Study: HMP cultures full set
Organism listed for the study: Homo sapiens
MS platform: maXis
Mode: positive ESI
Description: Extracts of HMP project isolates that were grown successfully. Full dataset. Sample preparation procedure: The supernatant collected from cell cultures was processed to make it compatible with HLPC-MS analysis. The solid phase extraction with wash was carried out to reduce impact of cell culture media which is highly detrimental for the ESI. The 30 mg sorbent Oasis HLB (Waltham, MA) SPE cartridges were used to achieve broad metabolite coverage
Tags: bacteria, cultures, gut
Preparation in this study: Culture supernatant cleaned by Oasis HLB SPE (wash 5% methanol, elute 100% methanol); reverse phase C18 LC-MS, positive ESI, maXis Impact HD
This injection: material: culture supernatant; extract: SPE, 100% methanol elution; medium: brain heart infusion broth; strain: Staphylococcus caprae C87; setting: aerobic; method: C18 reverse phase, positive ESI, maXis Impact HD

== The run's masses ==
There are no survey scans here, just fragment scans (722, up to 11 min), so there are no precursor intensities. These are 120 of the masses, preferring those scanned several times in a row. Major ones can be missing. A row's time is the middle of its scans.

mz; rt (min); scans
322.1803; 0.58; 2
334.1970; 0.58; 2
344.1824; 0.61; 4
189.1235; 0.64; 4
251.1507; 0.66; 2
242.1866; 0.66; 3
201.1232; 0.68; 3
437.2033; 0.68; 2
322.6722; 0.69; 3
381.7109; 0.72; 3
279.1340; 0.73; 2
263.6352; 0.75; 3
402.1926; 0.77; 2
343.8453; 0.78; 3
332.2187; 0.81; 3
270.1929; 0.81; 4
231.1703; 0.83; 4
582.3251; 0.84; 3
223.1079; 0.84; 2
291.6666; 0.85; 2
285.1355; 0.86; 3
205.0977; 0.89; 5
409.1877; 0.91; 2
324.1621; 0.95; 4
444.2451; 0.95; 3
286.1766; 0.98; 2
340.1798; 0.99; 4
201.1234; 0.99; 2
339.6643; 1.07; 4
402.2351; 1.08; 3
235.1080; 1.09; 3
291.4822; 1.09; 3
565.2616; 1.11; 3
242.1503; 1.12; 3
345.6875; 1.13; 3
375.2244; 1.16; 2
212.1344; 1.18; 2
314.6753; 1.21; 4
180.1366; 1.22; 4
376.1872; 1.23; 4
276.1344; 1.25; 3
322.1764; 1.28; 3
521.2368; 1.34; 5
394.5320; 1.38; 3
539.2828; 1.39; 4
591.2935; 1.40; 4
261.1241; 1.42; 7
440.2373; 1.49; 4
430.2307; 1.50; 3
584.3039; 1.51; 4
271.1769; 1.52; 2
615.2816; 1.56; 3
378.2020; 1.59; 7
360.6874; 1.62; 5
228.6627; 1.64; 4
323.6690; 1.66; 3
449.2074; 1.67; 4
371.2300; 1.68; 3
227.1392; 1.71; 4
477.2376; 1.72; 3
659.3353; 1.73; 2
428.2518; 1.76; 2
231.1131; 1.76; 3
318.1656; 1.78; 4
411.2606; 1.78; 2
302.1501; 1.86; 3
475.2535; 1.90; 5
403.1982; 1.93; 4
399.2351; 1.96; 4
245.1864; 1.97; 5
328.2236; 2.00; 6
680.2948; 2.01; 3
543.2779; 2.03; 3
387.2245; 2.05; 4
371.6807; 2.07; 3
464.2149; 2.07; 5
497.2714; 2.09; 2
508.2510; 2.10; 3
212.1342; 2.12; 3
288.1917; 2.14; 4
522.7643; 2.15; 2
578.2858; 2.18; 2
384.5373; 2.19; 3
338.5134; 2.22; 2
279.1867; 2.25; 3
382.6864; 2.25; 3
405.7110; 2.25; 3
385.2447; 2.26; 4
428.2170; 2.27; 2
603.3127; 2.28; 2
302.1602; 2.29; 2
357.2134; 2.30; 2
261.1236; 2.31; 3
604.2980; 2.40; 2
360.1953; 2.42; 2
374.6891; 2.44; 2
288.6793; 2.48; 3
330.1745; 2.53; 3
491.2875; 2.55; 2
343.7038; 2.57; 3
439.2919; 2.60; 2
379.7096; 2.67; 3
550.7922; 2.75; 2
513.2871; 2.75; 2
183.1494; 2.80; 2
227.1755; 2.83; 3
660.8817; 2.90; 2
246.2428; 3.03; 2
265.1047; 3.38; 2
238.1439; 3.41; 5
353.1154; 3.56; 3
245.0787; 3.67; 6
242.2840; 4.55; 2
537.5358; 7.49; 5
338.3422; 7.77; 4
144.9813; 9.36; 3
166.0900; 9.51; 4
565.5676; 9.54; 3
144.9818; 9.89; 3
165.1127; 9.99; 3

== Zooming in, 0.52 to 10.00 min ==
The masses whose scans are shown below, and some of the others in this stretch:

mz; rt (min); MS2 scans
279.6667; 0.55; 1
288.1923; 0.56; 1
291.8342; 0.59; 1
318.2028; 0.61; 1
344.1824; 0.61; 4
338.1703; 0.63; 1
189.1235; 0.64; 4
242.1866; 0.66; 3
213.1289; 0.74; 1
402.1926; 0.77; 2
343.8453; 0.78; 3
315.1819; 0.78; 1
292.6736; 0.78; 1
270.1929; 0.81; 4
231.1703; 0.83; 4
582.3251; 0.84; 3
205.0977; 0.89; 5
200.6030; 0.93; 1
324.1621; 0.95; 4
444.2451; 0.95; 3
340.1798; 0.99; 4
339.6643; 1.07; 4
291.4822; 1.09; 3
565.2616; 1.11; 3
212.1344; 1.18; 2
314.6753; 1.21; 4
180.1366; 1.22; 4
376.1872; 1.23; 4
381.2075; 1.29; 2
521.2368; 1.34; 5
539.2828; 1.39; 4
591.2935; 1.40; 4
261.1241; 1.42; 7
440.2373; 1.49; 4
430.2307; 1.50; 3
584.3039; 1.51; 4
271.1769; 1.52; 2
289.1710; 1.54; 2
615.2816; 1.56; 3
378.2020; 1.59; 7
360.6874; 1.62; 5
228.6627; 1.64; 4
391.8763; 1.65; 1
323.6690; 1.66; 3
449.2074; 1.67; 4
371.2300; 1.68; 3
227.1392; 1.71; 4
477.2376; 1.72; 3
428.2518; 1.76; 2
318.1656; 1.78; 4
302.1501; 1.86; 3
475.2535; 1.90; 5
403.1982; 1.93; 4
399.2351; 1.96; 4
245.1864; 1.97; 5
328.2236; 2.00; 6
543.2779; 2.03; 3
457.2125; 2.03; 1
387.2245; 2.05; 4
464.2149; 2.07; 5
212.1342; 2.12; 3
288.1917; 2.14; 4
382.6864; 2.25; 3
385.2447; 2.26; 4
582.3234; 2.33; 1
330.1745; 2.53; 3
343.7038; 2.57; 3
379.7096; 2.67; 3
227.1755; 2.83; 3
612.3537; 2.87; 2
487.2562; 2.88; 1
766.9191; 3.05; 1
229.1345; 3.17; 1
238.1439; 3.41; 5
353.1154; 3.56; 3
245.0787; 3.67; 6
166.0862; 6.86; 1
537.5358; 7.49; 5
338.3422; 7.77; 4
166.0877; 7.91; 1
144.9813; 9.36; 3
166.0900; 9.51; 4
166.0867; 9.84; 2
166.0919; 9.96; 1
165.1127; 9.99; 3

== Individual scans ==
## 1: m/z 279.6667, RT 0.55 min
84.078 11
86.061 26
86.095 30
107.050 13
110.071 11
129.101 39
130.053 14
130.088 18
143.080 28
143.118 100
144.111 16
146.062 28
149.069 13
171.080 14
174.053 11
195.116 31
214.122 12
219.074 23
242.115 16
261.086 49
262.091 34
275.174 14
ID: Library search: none. No formula scored well.

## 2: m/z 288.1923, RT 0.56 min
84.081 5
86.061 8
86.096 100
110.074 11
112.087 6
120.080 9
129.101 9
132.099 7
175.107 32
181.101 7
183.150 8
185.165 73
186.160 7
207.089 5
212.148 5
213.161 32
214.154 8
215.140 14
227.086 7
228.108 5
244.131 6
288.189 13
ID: Tentative composition C13H26N3O4+. Estimated probability 0.63.
Peaks: m/z 288.189 precursor | m/z 215.140 C10H19N2O3+ | m/z 214.154 C10H20N3O2+ | m/z 186.160 C9H20N3O+ | m/z 185.165 C10H21N2O+ | m/z 183.150 C10H19N2O+ | m/z 175.107 C7H15N2O3+ | m/z 129.101 C6H13N2O+ | m/z 112.087 C5H10N3+ | m/z 86.096 C5H12N+ | m/z 86.061 C4H8NO+ | m/z 84.081 C5H10N+
Candidates for C13H25N3O4 [M+H]+, with the chance of each: Ile-Val-Gly, CCC(C)C(N)C(=O)NC(C(=O)NCC(=O)O)C(C)C: 0.08 | CCC(C)C(NC(=O)C(CC(C)C)NC(N)=O)C(=O)O: 0.07 | Val-Ile-Gly, CCC(C)C(NC(=O)C(N)C(C)C)C(=O)NCC(=O)O: 0.06 | not listed: 0.79

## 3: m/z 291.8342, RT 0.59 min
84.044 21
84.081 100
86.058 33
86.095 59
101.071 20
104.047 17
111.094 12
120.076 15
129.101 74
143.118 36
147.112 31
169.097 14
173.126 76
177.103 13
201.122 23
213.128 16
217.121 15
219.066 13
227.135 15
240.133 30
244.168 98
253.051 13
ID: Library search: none. No formula scored well. Fragments with one fitting formula: 86.095 C5H12N+, 84.081 C5H10N+, 84.044 C4H6NO+.

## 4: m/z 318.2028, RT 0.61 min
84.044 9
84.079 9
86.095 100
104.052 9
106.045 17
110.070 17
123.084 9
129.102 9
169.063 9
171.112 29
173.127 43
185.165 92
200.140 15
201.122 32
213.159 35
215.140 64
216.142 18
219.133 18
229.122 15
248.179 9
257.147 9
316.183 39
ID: Tentative composition C14H28N3O5+. Estimated probability 0.58.
Peaks: m/z 257.147 C12H21N2O4+ | m/z 219.133 C9H19N2O4+ | m/z 215.140 C10H19N2O3+ | m/z 213.159 C11H21N2O2+ | m/z 201.122 C9H17N2O3+ | m/z 185.165 C10H21N2O+ | m/z 173.127 C8H17N2O2+ | m/z 171.112 C8H15N2O2+ | m/z 129.102 C6H13N2O+ | m/z 110.070 C5H8N3+ | m/z 86.095 C5H12N+ | m/z 84.044 C4H6NO+
Candidates for C14H27N3O5 [M+H]+, with the chance of each: Val-Leu-Ser, CC(C)CC(NC(=O)C(N)C(C)C)C(=O)NC(CO)C(=O)O: 0.14 | Val-Ile-Ser, CCC(C)C(NC(=O)C(N)C(C)C)C(=O)NC(CO)C(=O)O: 0.07 | Leu-Val-Ser, CC(C)CC(N)C(=O)NC(C(=O)NC(CO)C(=O)O)C(C)C: 0.07 | not listed: 0.72

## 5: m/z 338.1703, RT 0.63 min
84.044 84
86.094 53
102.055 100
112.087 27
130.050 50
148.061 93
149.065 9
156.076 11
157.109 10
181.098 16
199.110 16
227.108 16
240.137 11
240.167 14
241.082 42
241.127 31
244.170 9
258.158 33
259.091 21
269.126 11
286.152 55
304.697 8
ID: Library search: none. Candidate ion formulas, none certain: C16H24N3O5+, score 0.19. Fragments with one fitting formula: 130.050 C5H8NO3+, 102.055 C4H8NO2+, 84.044 C4H6NO+.

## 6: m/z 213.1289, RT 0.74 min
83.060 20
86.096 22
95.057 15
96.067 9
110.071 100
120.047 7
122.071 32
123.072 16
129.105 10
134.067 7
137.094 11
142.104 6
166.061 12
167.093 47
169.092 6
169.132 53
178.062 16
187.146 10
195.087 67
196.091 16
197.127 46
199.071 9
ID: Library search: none. No formula scored well.

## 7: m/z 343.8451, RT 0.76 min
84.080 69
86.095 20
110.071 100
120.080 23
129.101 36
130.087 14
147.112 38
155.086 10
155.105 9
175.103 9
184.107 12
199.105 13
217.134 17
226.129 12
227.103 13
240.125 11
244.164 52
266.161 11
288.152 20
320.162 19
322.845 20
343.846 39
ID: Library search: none. No formula scored well. Fragments with one fitting formula: 86.095 C5H12N+, 84.080 C5H10N+.

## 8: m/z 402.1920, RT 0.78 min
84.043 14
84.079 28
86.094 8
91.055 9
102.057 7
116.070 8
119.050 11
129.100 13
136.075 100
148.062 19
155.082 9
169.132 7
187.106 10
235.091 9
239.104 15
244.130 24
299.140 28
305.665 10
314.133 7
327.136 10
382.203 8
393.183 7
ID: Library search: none. No formula scored well. Fragments with one fitting formula: 116.070 C5H10NO2+, 91.055 C7H7+, 84.079 C5H10N+.

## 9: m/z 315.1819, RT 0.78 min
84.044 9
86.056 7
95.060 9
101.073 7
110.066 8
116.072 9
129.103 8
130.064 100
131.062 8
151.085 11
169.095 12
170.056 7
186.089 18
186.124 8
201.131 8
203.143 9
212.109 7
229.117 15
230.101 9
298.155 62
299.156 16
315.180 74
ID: Tentative composition C17H23N4O2+. Estimated probability 0.58.
Peaks: m/z 315.180 precursor | m/z 298.155 C17H20N3O2+ | m/z 203.143 C14H19O+ | m/z 186.124 C8H16N3O2+ | m/z 186.089 C10H10N4+• | m/z 169.095 C8H13N2O2+ | m/z 130.064 C9H8N+ | m/z 95.060 C5H7N2+ | m/z 84.044 C4H6NO+

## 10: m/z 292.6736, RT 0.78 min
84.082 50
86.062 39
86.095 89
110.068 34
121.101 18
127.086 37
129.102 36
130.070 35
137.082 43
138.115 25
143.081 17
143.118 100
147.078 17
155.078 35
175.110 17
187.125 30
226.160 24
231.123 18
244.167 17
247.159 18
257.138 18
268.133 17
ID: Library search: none. No formula scored well. Fragments with one fitting formula: 86.095 C5H12N+, 84.082 C5H10N+.

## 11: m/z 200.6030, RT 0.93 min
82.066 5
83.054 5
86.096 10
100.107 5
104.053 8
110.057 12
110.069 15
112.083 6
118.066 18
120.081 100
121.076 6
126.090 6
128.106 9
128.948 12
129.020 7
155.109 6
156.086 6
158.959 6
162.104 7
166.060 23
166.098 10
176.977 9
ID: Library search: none. No formula scored well.

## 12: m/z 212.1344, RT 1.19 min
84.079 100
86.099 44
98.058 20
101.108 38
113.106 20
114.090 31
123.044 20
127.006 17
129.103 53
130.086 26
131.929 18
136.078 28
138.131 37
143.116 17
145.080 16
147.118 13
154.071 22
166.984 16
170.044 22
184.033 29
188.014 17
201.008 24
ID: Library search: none. No formula scored well. Fragments with one fitting formula: 113.106 C6H13N2+.

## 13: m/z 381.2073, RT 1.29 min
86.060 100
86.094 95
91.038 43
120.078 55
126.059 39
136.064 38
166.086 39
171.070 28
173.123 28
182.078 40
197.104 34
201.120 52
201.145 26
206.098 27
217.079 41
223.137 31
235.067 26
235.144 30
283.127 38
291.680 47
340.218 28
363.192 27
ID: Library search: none. No formula scored well. Mass differences fit C6H12O6 to 201.145. Fragments with one fitting formula: 91.038 C3H7O3+, 86.060 C4H8NO+.

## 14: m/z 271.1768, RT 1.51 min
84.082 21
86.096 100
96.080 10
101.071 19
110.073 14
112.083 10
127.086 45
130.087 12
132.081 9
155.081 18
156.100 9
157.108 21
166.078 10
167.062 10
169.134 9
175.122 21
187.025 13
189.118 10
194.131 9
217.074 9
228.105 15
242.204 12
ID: Likely formula C12H22N4O3 ([M+H]+, ion C12H23N4O3+). This scan alone may not settle the call. Estimated probability 0.83.
Peaks: m/z 175.122 C11H15N2+ | m/z 169.134 C9H17N2O+ | m/z 157.108 C6H13N4O+ | m/z 155.081 C7H11N2O2+ | m/z 132.081 C9H10N+ | m/z 130.087 C6H12NO2+ | m/z 127.086 C6H11N2O+ | m/z 101.071 C4H9N2O+ | m/z 96.080 C6H10N+ | m/z 86.096 C5H12N+ | m/z 84.082 C5H10N+
Candidates for C12H22N4O3 [M+H]+, with the chance of each: CC(C)CC1NC(=O)C(CCCNC(N)=O)NC1=O: 0.43 | not listed: 0.57

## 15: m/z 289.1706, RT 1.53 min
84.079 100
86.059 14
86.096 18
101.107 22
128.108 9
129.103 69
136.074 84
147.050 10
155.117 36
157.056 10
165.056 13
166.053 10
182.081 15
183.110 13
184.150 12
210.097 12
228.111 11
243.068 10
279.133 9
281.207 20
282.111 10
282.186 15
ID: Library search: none. No formula scored well. Fragments with one fitting formula: 128.108 C7H14NO+, 101.107 C5H13N2+, 86.096 C5H12N+, 86.059 C4H8NO+, 84.079 C5H10N+.

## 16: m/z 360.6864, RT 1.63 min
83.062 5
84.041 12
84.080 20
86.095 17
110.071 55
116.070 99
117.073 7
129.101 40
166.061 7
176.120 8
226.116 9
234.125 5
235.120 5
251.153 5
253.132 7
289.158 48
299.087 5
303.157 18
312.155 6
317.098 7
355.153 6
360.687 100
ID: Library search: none. No formula scored well. Fragments with one fitting formula: 116.070 C5H10NO2+, 86.095 C5H12N+, 84.080 C5H10N+.

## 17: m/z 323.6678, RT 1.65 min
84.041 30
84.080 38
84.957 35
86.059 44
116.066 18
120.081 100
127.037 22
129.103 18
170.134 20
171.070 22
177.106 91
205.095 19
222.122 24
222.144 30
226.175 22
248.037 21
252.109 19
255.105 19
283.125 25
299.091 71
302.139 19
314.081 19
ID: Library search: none. No formula scored well. Fragments with one fitting formula: 86.059 C4H8NO+, 84.080 C5H10N+.

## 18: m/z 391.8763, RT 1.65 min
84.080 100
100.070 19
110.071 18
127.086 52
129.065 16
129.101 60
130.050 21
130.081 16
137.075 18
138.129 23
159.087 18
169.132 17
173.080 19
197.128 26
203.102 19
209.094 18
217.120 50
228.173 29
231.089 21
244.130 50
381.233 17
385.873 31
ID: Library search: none. No formula scored well. Fragments with one fitting formula: 130.050 C5H8NO3+, 84.080 C5H10N+.

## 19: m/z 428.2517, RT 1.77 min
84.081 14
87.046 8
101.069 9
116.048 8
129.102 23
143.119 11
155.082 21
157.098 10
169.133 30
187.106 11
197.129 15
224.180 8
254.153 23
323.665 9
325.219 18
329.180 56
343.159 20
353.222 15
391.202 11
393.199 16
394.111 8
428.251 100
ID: Tentatively CC(C)C(N)C(=O)N1CCCC1C(=O)NCC(=O)NC(C(=O)NCC(=O)O)C(C)C or a related isomer (C19H33N5O6, [M+H]+). Estimated probability 0.68.
Peaks: m/z 428.251 precursor | m/z 343.159 C14H23N4O6+ | m/z 329.180 C14H25N4O5+ | m/z 254.153 C17H20NO+ | m/z 197.129 C10H17N2O2+ | m/z 169.133 C9H17N2O+ | m/z 157.098 C7H13N2O2+ | m/z 155.082 C7H11N2O2+ | m/z 129.102 C6H13N2O+ | m/z 116.048 C8H6N+ | m/z 84.081 C5H10N+

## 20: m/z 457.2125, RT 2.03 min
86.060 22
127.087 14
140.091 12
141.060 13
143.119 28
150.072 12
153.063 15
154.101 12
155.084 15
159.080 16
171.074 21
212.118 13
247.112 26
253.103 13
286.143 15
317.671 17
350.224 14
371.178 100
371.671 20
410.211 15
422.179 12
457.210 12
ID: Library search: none. No formula scored well. Fragments with one fitting formula: 86.060 C4H8NO+.

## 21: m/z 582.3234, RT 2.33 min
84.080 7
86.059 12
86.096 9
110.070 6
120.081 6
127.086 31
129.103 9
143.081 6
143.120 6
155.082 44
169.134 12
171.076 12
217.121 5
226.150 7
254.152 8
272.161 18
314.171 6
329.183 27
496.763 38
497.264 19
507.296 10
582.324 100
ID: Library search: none. No formula scored well. Fragments with one fitting formula: 169.134 C9H17N2O+, 129.103 C6H13N2O+, 86.096 C5H12N+, 86.059 C4H8NO+, 84.080 C5H10N+.

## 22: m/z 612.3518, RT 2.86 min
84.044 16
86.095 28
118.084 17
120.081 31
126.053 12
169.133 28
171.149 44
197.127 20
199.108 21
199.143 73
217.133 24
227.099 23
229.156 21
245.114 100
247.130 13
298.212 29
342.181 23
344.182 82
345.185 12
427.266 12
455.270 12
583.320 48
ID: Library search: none. No formula scored well. Fragments with one fitting formula: 86.095 C5H12N+, 84.044 C4H6NO+.

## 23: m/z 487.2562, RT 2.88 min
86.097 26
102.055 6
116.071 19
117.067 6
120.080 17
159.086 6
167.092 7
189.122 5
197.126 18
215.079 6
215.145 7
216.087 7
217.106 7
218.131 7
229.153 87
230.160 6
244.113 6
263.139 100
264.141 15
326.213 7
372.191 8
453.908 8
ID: Likely formula C25H34N4O6 ([M+H]+, ion C25H35N4O6+). This scan alone may not settle the call. Estimated probability 0.82.
Peaks: m/z 372.191 C20H26N3O4+ | m/z 263.139 C14H19N2O3+ | m/z 244.113 C18H14N+ | m/z 229.153 C11H21N2O3+ | m/z 217.106 C10H17O5+ | m/z 216.087 C9H14NO5+ | m/z 215.079 C12H11N2O2+ | m/z 189.122 C8H17N2O3+ | m/z 159.086 C5H11N4O2+ | m/z 116.071 C5H10NO2+ | m/z 102.055 C4H8NO2+ | m/z 86.097 C5H12N+
Candidates for C25H34N4O6 [M+H]+, with the chance of each: CC(C)CC(NC(=O)C(Cc1ccccc1)NC(=O)C1CCC(=O)N1)C(=O)N1CCCC1C(=O)O (in silico): 0.07 | CCC(C)C(NC(=O)C(Cc1ccccc1)NC(=O)C1CCC(=O)N1)C(=O)N1CCCC1C(=O)O (in silico): 0.04 | not listed: 0.89

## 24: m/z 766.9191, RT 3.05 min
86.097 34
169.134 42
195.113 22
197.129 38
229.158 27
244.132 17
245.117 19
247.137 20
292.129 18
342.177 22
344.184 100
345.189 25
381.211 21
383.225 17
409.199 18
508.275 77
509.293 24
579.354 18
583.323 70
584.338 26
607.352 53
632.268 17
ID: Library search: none. No formula scored well. Fragments with one fitting formula: 169.134 C9H17N2O+, 86.097 C5H12N+.

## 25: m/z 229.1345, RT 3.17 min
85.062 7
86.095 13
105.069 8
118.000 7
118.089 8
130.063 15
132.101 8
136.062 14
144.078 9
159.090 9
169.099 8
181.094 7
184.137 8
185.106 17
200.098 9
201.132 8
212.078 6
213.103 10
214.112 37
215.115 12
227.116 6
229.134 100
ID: The ion is C14H17N2O+. This scan alone may not settle the call.

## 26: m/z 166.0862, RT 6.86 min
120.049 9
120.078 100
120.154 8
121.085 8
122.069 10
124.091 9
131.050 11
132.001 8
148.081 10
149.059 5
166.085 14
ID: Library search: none. No formula scored well. Mass differences fit H2O + NH3 to 131.050.

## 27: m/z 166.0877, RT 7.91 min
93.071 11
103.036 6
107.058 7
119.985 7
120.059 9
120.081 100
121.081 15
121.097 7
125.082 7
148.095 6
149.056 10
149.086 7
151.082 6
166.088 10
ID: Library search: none. No formula scored well.

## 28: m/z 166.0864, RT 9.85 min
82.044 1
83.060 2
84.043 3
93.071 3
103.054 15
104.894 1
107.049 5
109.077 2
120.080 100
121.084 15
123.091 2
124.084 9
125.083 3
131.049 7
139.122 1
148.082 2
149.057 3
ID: [M+H]+ of C9H11NO2, probably Phenylalanine, NC(Cc1ccccc1)C(=O)O. Estimated probability 0.72. Likely class: Carboxylic acids and derivatives.
Peaks: m/z 131.049 C9H7O+ | m/z 107.049 C7H7O+ | m/z 103.054 C8H7+
Candidates for C9H11NO2 [M+H]+, with the chance of each: Phenylalanine, NC(Cc1ccccc1)C(=O)O: 0.72 | not listed: 0.28

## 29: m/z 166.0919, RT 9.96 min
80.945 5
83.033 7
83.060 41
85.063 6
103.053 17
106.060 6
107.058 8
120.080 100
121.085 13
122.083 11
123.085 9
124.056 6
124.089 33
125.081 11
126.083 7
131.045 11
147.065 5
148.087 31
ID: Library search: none. No formula scored well.

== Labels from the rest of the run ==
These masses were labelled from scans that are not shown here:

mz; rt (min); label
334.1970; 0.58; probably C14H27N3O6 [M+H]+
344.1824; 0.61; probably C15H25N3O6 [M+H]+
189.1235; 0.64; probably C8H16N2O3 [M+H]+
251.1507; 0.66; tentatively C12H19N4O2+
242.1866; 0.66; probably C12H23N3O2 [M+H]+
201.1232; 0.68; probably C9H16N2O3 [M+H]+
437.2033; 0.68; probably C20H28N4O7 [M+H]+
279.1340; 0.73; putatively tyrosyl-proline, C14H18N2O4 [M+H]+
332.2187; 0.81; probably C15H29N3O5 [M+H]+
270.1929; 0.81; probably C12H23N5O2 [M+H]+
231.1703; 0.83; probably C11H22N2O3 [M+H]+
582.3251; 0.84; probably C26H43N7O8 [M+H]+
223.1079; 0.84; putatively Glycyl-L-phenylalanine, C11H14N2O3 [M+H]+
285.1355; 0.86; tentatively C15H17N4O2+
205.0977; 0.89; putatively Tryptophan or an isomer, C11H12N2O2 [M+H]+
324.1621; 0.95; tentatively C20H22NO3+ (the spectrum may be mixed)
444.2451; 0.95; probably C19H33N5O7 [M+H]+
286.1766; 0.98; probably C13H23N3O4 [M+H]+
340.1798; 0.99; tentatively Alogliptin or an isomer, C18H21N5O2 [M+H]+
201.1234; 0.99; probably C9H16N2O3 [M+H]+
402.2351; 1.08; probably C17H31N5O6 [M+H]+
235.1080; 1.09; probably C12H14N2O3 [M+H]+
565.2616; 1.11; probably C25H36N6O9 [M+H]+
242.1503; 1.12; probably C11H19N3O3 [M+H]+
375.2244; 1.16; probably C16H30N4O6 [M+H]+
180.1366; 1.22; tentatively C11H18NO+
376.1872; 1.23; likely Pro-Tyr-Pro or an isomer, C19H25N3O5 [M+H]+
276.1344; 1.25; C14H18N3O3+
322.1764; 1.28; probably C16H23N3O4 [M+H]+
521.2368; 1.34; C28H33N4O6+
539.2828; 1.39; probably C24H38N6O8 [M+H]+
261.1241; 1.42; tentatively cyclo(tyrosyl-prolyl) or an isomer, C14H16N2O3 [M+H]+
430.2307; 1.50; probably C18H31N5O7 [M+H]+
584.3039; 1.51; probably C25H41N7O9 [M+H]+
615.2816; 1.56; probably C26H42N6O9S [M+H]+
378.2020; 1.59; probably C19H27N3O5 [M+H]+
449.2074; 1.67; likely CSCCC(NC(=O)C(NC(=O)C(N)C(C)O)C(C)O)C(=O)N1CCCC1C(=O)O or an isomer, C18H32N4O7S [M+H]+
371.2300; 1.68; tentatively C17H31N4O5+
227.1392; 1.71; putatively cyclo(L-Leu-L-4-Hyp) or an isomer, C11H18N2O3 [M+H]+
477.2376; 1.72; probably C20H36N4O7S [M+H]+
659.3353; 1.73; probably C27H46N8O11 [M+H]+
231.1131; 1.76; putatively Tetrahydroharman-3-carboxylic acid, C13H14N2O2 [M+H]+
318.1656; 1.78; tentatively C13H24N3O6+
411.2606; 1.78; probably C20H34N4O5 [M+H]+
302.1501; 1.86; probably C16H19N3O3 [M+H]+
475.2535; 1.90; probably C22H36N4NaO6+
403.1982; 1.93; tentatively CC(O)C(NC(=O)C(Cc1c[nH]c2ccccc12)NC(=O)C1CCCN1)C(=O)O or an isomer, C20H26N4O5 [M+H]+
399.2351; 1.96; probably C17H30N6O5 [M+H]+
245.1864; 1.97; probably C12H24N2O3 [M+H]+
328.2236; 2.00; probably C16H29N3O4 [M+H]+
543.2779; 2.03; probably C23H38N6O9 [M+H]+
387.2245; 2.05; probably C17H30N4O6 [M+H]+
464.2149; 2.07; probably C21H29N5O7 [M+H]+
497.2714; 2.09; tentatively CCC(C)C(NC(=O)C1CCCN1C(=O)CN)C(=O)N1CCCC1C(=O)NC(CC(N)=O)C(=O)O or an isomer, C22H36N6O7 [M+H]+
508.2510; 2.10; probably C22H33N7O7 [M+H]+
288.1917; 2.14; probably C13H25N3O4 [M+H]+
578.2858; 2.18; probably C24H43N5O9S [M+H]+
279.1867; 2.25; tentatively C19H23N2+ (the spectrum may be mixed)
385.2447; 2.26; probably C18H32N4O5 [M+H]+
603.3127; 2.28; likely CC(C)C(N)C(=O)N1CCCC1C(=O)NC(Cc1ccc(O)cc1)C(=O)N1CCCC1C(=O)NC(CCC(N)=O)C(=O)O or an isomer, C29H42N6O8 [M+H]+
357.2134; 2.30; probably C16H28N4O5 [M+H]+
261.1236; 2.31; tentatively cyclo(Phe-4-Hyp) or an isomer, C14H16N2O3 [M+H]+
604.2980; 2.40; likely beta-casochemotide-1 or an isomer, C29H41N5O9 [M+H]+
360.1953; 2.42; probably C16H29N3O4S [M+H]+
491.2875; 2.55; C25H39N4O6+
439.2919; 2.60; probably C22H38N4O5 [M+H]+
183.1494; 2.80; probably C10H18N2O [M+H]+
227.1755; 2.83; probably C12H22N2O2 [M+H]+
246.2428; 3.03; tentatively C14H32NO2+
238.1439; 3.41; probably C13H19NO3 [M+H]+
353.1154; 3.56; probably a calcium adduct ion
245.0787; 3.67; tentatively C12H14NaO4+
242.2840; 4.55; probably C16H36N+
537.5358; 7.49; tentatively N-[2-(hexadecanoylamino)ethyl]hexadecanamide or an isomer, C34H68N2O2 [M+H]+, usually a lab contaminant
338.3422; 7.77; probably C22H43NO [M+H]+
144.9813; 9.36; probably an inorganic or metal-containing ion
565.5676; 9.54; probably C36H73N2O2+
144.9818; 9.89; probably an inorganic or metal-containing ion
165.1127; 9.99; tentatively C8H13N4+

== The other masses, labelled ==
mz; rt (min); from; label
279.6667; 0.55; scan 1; no label
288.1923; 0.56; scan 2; tentatively C13H26N3O4+
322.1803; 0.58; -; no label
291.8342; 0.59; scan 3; no label
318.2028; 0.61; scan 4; tentatively C14H28N3O5+
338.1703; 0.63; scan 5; no label
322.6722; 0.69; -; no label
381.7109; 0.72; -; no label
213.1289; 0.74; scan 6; no label
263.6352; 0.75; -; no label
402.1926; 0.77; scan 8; no label
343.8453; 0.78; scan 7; no label
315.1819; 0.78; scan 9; tentatively C17H23N4O2+
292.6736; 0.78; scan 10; no label
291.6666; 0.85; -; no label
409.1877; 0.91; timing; probably [2M+H]+ of the molecule that gives 205.0977 (putatively Tryptophan or an isomer)
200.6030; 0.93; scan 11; no label
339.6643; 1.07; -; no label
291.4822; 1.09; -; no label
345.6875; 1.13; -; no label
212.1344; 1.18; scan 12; no label
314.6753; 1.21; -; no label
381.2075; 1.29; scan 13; no label
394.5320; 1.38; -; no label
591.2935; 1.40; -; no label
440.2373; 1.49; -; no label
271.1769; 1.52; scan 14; probably C12H22N4O3 [M+H]+
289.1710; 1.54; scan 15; no label
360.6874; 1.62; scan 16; no label
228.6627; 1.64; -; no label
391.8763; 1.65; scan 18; no label
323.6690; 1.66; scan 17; no label
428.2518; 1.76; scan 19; tentatively CC(C)C(N)C(=O)N1CCCC1C(=O)NCC(=O)NC(C(=O)NCC(=O)O)C(C)C or an isomer, C19H33N5O6 [M+H]+
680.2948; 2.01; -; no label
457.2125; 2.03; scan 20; no label
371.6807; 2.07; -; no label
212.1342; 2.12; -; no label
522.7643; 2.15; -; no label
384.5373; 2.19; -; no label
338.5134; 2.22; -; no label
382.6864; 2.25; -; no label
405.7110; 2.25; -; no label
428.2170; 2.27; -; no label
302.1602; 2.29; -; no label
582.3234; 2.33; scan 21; no label
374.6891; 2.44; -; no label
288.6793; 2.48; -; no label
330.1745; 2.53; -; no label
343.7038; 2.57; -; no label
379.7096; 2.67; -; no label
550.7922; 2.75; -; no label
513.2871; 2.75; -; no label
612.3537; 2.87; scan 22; no label
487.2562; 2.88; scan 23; probably C25H34N4O6 [M+H]+
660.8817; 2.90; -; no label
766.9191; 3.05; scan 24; no label
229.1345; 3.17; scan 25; probably C14H17N2O+
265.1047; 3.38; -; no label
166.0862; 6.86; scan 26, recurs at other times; no label (perhaps background, or a peak's tail)
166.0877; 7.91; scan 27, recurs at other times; no label (perhaps background, or a peak's tail)
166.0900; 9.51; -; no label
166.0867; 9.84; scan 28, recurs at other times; likely Phenylalanine, C9H11NO2 [M+H]+ (perhaps background, or a peak's tail)
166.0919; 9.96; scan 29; no label

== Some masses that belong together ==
- At 0.89 min, 2 masses probably come from one molecule, putatively Tryptophan or an isomer (C11H12N2O2): 205.0977 [M+H]+ and 409.1877 [2M+H]+.